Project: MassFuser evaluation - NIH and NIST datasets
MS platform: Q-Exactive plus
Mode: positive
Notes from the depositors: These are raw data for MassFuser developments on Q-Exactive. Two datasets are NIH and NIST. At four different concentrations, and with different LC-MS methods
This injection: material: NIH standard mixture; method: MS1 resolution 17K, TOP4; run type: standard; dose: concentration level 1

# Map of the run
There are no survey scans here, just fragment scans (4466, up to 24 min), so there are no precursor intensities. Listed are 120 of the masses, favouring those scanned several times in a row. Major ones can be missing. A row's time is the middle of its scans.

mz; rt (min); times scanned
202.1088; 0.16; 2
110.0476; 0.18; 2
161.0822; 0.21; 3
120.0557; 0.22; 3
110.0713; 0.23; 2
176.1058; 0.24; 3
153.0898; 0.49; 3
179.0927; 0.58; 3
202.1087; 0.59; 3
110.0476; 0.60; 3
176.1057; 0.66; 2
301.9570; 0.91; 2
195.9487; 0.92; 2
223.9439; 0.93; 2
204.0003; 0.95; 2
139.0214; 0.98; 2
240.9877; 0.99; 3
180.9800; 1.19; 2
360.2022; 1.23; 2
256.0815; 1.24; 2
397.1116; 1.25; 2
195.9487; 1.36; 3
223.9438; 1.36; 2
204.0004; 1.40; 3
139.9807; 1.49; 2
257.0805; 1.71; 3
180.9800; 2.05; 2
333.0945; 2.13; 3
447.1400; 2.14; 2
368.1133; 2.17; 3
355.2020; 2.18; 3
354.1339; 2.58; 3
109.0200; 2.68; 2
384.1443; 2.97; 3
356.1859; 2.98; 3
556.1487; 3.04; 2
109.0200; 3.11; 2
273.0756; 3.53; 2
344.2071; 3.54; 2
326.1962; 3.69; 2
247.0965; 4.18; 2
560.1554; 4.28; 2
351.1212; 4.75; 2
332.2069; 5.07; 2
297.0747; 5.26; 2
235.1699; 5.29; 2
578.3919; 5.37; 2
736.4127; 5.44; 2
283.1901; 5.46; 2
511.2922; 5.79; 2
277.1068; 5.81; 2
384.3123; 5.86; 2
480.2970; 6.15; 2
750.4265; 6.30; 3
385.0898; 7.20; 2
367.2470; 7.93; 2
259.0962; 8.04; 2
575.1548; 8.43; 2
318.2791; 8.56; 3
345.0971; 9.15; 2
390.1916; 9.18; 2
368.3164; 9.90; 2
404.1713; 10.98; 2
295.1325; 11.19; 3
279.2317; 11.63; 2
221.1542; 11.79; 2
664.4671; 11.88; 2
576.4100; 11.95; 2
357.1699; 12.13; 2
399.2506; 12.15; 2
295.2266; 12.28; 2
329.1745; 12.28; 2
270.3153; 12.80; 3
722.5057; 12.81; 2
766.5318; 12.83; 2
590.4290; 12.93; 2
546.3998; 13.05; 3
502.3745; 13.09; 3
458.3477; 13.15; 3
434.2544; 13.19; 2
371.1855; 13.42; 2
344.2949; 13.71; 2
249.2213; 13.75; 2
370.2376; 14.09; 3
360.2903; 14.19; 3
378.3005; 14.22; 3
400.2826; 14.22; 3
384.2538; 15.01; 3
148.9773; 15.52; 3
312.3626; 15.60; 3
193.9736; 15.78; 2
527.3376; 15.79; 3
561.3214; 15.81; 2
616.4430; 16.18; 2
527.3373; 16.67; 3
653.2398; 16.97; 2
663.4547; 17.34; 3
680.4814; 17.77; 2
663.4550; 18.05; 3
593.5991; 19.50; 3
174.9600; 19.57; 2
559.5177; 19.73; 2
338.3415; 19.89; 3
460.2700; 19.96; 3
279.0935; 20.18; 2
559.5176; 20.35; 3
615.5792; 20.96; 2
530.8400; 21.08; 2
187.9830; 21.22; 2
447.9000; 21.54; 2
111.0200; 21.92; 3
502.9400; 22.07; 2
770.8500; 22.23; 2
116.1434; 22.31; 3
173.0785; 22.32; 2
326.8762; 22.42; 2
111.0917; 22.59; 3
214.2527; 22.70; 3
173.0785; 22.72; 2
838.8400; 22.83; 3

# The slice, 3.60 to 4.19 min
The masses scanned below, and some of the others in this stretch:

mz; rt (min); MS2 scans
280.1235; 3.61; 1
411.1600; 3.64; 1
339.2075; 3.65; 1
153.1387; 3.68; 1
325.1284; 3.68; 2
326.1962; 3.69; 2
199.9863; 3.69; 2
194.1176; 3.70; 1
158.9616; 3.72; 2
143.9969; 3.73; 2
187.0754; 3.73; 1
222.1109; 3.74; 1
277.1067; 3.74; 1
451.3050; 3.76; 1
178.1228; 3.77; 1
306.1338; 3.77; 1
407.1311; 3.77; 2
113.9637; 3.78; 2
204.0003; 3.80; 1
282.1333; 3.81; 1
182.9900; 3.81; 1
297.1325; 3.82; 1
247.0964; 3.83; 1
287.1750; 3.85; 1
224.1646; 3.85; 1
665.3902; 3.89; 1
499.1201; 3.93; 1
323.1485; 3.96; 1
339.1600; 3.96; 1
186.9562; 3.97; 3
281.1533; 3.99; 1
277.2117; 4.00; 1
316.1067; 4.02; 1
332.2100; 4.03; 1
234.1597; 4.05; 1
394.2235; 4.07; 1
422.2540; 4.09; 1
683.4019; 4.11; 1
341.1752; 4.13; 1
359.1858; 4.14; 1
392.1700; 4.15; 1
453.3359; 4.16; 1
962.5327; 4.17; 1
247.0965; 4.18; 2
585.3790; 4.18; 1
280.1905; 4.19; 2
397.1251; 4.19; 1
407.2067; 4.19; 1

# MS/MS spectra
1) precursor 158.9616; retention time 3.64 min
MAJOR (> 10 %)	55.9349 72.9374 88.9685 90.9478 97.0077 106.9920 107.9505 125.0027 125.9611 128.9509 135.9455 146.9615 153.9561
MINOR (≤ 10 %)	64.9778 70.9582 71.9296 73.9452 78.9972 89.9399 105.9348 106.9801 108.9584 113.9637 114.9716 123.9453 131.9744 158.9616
Reads as salt cluster ion.

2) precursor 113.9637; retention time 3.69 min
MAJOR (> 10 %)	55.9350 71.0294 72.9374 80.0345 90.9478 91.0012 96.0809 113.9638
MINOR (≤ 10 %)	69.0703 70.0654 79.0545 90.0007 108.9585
Likely iron adduct ion: FeC2H4NO+.

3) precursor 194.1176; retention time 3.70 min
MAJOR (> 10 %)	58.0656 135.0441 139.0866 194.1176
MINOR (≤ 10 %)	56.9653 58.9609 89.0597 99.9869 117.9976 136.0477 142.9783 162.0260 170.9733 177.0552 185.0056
Ion C11H16NO2+, likely [M+H]+ of C11H15NO2; structure open.
Chance of each structure for C11H15NO2 [M+H]+:
Butyl 4-aminobenzoate, CCCCOC(=O)c1ccc(N)cc1: 28%
1,3-Benzodioxolylbutanamine, CCC(N)Cc1ccc2c(c1)OCO2: 4%
CNC(C)Cc1cccc(C(=O)O)c1 (in silico): 3%
none of these: 65%
Fragment ions:
m/z 194.1176 precursor
m/z 135.0441 C8H7O2+ loss of C3H9N
m/z 58.0656 C3H8N+

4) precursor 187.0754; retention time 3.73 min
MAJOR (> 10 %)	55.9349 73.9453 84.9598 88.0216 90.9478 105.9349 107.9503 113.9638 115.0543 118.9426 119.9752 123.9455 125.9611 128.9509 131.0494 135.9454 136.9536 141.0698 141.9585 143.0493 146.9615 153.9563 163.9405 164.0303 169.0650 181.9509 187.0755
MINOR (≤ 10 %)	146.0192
Ion C12H11O2+, likely [M+H]+ of C12H10O2; structure open. Some main peaks are unassigned, so the spectrum may be mixed.

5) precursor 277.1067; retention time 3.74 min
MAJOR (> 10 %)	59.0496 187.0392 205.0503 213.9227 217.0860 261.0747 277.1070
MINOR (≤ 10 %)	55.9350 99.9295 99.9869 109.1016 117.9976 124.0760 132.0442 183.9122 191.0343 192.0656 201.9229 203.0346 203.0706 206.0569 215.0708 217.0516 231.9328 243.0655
Ion C15H17O5+, likely [M+H]+ of C15H16O5; structure open.
Chance of each structure for C15H16O5 [M+H]+:
COC1c2cc3ccc(=O)oc3cc2OC1C(C)(C)O (in silico): 13%
COC1c2c(ccc3ccc(=O)oc23)OC1C(C)(C)O: 3%
none of these: 84%
Fragment ions:
m/z 277.1070 precursor
m/z 243.0655 C14H11O4+
m/z 217.0860 C13H13O3+ loss of C2H4O2
m/z 215.0708 C13H11O3+ loss of C2H6O2
m/z 205.0503 C11H9O4+ loss of C4H8O
m/z 203.0706 C12H11O3+ loss of C3H6O2
m/z 203.0346 C11H7O4+ loss of C4H10O
m/z 191.0343 C10H7O4+ loss of C5H10O
m/z 187.0392 C11H7O3+ loss of C4H10O2
m/z 109.1016 C8H13+
m/z 59.0496 C3H7O+

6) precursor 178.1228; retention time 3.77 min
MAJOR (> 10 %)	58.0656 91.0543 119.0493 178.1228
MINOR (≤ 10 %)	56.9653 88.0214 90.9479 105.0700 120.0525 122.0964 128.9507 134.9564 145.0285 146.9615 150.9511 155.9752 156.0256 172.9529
Ion formula C11H16NO+; adduct and structure open.
Chance of each structure for C11H16NO [M]+:
(3-formylphenyl)methyl-trimethylazanium, C[N+](C)(C)Cc1cccc(C=O)c1: 34%
(2-formylphenyl)methyl-trimethylazanium, C[N+](C)(C)Cc1ccccc1C=O: 27%
trimethyl(phenacyl)azanium, C[N+](C)(C)CC(=O)c1ccccc1: 16%
(4-formylphenyl)methyl-trimethylazanium, C[N+](C)(C)Cc1ccc(C=O)cc1: 4%
none of these: 19%
Fragment ions:
m/z 178.1228 precursor
m/z 122.0964 C8H12N+ loss of C3H4O
m/z 119.0493 C8H7O+ loss of C3H9N
m/z 105.0700 C8H9+ loss of C3H7NO
m/z 91.0543 C7H7+ loss of C4H9NO
m/z 58.0656 C3H8N+

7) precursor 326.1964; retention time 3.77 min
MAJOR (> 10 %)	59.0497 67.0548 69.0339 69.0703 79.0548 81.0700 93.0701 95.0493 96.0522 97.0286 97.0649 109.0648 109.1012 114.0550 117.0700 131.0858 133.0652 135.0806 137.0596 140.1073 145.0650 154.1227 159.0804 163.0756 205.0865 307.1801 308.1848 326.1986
Ion formula C17H28NO5+; adduct and structure open.
Fragment ions:
m/z 326.1986 precursor
m/z 308.1848 C17H26NO4+ loss of H2O
m/z 163.0756 C10H11O2+
m/z 159.0804 C11H11O+
m/z 154.1227 C9H16NO+
m/z 145.0650 C10H9O+
m/z 140.1073 C8H14NO+
m/z 137.0596 C8H9O2+
m/z 135.0806 C9H11O+
m/z 133.0652 C9H9O+
m/z 131.0858 C10H11+
m/z 117.0700 C9H9+
m/z 114.0550 C5H8NO2+
m/z 109.1012 C8H13+
m/z 109.0648 C7H9O+
m/z 97.0649 C6H9O+
m/z 97.0286 C5H5O2+
m/z 95.0493 C6H7O+
m/z 93.0701 C7H9+
m/z 81.0700 C6H9+
m/z 79.0548 C6H7+
m/z 69.0703 C5H9+
m/z 69.0339 C4H5O+
m/z 67.0548 C5H7+
m/z 59.0497 C3H7O+

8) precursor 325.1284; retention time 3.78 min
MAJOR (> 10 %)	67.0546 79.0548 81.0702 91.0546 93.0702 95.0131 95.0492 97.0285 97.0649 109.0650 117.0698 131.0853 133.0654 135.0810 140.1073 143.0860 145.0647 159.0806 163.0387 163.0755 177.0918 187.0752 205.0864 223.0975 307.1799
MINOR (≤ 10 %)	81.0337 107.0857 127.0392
Ion C16H21O7+, likely [M+H]+ of C16H20O7; structure open.
Chance of each structure:
CC(=O)OC(C)C(C=CC1OC1C1CC=CC(=O)O1)OC(C)=O as [M+H]+: 21%
CC(=O)OC(C)C(C=CC(O)C(O)C1CC=CC(=O)O1)OC(C)=O as [M+H-H2O]+: 15%
none of these: 64%
Fragment ions:
m/z 223.0975 C12H15O4+
m/z 205.0864 C12H13O3+
m/z 187.0752 C12H11O2+
m/z 177.0918 C11H13O2+
m/z 163.0755 C10H11O2+
m/z 163.0387 C9H7O3+
m/z 159.0806 C11H11O+
m/z 145.0647 C10H9O+
m/z 143.0860 C11H11+
m/z 135.0810 C9H11O+
m/z 133.0654 C9H9O+
m/z 131.0853 C10H11+
m/z 127.0392 C6H7O3+
m/z 117.0698 C9H9+
m/z 109.0650 C7H9O+
m/z 107.0857 C8H11+
m/z 97.0649 C6H9O+
m/z 97.0285 C5H5O2+
m/z 95.0492 C6H7O+
m/z 95.0131 C5H3O2+
m/z 93.0702 C7H9+
m/z 91.0546 C7H7+
m/z 81.0702 C6H9+
m/z 81.0337 C5H5O+
m/z 79.0548 C6H7+
m/z 67.0546 C5H7+

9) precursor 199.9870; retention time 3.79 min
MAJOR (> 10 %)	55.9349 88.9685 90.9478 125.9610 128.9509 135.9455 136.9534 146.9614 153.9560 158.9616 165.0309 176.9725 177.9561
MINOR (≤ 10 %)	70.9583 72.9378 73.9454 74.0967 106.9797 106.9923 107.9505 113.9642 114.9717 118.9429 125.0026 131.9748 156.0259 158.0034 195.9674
Reads as inorganic or metal-containing ion.

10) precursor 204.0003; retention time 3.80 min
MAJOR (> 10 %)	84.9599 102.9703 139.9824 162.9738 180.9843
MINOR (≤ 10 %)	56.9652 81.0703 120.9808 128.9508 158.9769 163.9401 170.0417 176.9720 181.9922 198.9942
Reads as inorganic or metal-containing ion.

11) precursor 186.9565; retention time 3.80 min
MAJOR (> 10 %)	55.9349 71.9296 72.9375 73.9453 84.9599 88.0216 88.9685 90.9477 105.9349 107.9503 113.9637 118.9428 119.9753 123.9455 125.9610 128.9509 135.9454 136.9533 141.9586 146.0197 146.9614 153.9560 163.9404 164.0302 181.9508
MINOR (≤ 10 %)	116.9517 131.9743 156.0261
Reads as inorganic or metal-containing ion.

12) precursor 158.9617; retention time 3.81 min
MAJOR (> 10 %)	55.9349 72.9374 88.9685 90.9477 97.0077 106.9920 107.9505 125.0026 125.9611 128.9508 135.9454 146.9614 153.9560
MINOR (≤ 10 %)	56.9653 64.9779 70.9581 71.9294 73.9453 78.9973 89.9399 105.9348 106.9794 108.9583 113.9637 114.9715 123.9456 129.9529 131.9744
Reads as salt cluster ion.

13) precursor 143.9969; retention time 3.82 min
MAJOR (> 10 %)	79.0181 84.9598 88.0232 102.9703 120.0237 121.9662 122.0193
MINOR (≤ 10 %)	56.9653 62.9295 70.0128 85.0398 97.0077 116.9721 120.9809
Reads as inorganic or metal-containing ion. This scan alone may not settle the call.

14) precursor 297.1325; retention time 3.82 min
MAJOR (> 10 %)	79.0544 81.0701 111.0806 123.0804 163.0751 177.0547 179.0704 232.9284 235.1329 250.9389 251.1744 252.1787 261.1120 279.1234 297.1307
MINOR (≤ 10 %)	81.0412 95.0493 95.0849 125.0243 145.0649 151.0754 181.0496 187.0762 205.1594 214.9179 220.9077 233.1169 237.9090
Tentative composition C15H21O6+. Possibly formed in the source.
Fragment ions:
m/z 297.1307 precursor
m/z 279.1234 C15H19O5+ loss of H2O
m/z 261.1120 C15H17O4+ loss of 2 H2O
m/z 235.1329 C14H19O3+ loss of CH2O3
m/z 233.1169 C14H17O3+ loss of CH2O2 + H2O
m/z 187.0762 C12H11O2+
m/z 181.0496 C9H9O4+
m/z 179.0704 C10H11O3+
m/z 177.0547 C10H9O3+
m/z 163.0751 C10H11O2+
m/z 151.0754 C9H11O2+
m/z 145.0649 C10H9O+
m/z 125.0243 C6H5O3+
m/z 123.0804 C8H11O+
m/z 111.0806 C7H11O+
m/z 95.0849 C7H11+
m/z 95.0493 C6H7O+
m/z 81.0701 C6H9+
m/z 79.0544 C6H7+

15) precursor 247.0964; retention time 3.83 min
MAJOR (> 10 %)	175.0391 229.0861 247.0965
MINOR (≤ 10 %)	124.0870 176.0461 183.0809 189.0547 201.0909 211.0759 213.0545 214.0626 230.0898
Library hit: Marmesin; C14H14O4; [M+H]+; CC(C)(O)C1Cc2cc3ccc(=O)oc3cc2O1. (Coumarins and derivatives).
Fragment ions:
m/z 247.0965 precursor
m/z 229.0861 C14H13O3+ loss of H2O
m/z 211.0759 C14H11O2+ loss of 2 H2O
m/z 175.0391 C10H7O3+ loss of C4H8O

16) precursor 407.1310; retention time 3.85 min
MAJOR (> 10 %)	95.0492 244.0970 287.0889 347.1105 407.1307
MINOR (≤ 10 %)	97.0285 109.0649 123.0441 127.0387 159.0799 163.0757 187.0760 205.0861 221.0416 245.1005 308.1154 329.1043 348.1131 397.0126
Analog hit: [(E)-3-acetyloxy-6,7-dihydroxy-7-(6-oxo-2,3-dihydropyran-2-yl)hept-4-en-2-yl] acetate | CC(=O)OC(C)C(C=CC(O)C(O)C1CC=CC(=O)O1)OC(C)=O | [M+Na]+ | delta +42.0106 | +C2H2O. (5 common, 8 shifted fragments) So [M+Na]+ of C18H24O9. The link is tentative.
Fragment ions:
m/z 407.1307 precursor
m/z 347.1105 C16H20NaO7+ loss of C2H4O2
m/z 287.0889 C14H16NaO5+
m/z 221.0416 C9H10NaO5+
m/z 205.0861 C12H13O3+
m/z 187.0760 C12H11O2+
m/z 163.0757 C10H11O2+
m/z 159.0799 C11H11O+
m/z 127.0387 C6H7O3+
m/z 123.0441 C7H7O2+
m/z 109.0649 C7H9O+
m/z 97.0285 C5H5O2+
m/z 95.0492 C6H7O+

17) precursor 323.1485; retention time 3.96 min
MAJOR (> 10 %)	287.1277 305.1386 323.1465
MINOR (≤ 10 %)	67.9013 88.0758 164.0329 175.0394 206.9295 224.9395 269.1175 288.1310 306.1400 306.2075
Neutral losses: H2O to 305.1386, 2 H2O to 287.1277, 3 H2O to 269.1175. Fragments with one fitting formula: 88.0758 C4H10NO+. No confident formula. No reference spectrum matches.

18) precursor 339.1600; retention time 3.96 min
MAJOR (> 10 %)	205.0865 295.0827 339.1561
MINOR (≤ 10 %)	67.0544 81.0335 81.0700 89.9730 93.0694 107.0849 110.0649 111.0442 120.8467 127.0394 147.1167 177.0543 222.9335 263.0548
Fragments with one fitting formula: 147.1167 C11H15+, 127.0394 C6H7O3+, 111.0442 C6H7O2+, 107.0849 C8H11+, 93.0694 C7H9+, 81.0700 C6H9+, 81.0335 C5H5O+, 67.0544 C5H7+. No confident formula. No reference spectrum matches.

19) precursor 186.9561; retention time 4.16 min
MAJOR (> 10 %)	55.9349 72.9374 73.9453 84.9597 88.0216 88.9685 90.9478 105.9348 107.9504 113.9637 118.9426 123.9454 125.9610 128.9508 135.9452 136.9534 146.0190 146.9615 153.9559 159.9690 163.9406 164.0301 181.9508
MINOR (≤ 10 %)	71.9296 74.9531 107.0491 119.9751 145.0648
Reads as inorganic or metal-containing ion.

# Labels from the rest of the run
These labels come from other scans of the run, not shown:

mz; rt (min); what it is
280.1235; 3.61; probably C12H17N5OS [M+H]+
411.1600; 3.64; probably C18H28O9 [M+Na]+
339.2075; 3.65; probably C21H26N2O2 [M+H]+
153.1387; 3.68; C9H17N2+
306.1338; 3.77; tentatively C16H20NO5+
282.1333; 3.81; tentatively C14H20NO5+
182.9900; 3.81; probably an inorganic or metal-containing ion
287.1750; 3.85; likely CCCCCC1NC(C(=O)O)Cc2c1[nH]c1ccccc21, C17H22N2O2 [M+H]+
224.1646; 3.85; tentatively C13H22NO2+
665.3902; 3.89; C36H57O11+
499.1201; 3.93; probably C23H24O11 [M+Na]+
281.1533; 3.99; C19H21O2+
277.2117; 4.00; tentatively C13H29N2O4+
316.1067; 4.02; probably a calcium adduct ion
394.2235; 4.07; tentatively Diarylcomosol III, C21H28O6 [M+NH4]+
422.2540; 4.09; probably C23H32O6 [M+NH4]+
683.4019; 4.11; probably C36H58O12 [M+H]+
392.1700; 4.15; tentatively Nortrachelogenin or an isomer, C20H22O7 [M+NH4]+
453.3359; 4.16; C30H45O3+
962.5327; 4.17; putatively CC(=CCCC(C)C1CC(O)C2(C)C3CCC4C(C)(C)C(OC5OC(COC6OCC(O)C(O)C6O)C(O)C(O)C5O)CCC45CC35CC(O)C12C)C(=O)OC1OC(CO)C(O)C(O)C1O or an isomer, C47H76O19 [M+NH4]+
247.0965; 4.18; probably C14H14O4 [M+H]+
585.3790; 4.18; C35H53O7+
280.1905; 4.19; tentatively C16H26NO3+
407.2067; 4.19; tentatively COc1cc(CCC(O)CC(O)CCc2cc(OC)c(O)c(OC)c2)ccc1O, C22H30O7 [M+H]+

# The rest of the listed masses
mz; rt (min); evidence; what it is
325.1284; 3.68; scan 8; probably C16H20O7 [M+H]+
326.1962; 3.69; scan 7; C17H28NO5+
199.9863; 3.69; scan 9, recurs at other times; probably an inorganic or metal-containing ion (perhaps background, or a peak's tail)
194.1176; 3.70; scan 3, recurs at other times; probably C11H15NO2 [M+H]+ (perhaps background, or a peak's tail)
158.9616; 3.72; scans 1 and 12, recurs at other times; probably a salt cluster ion (perhaps background, or a peak's tail)
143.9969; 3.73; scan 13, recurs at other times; probably an inorganic or metal-containing ion (perhaps background, or a peak's tail)
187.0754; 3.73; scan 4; probably C12H10O2 [M+H]+ (the spectrum may be mixed)
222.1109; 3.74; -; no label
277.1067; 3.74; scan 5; probably C15H16O5 [M+H]+
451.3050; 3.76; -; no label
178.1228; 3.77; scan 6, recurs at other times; C11H16NO+ (perhaps background, or a peak's tail)
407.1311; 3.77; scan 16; probably C18H24O9 [M+Na]+
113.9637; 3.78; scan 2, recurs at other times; probably an iron adduct ion (perhaps background, or a peak's tail)
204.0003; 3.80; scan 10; probably an inorganic or metal-containing ion
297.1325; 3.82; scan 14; tentatively C15H21O6+
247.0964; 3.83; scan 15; putatively Marmesin, C14H14O4 [M+H]+
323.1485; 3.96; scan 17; no label
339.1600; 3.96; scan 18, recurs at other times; no label (perhaps background, or a peak's tail)
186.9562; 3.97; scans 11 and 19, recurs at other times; probably an inorganic or metal-containing ion (perhaps background, or a peak's tail)
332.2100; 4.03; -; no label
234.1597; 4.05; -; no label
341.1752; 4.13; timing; probably [M+H-2H2O]+ of the molecule that gives 394.2235 (tentatively Diarylcomosol III)
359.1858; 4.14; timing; probably [M+H-H2O]+ of the molecule that gives 394.2235 (tentatively Diarylcomosol III)
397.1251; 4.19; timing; probably [M+Na]+ of the molecule that gives 392.1700 (tentatively Nortrachelogenin or an isomer)

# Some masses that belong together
- At 4.07 min, 3 masses probably come from one molecule, tentatively Diarylcomosol III (C21H28O6): 394.2235 [M+NH4]+, 359.1858 [M+H-H2O]+ and 341.1752 [M+H-2H2O]+.
- At 4.15 min, 2 masses probably come from one molecule, tentatively Nortrachelogenin or an isomer (C20H22O7): 392.1700 [M+NH4]+ and 397.1251 [M+Na]+.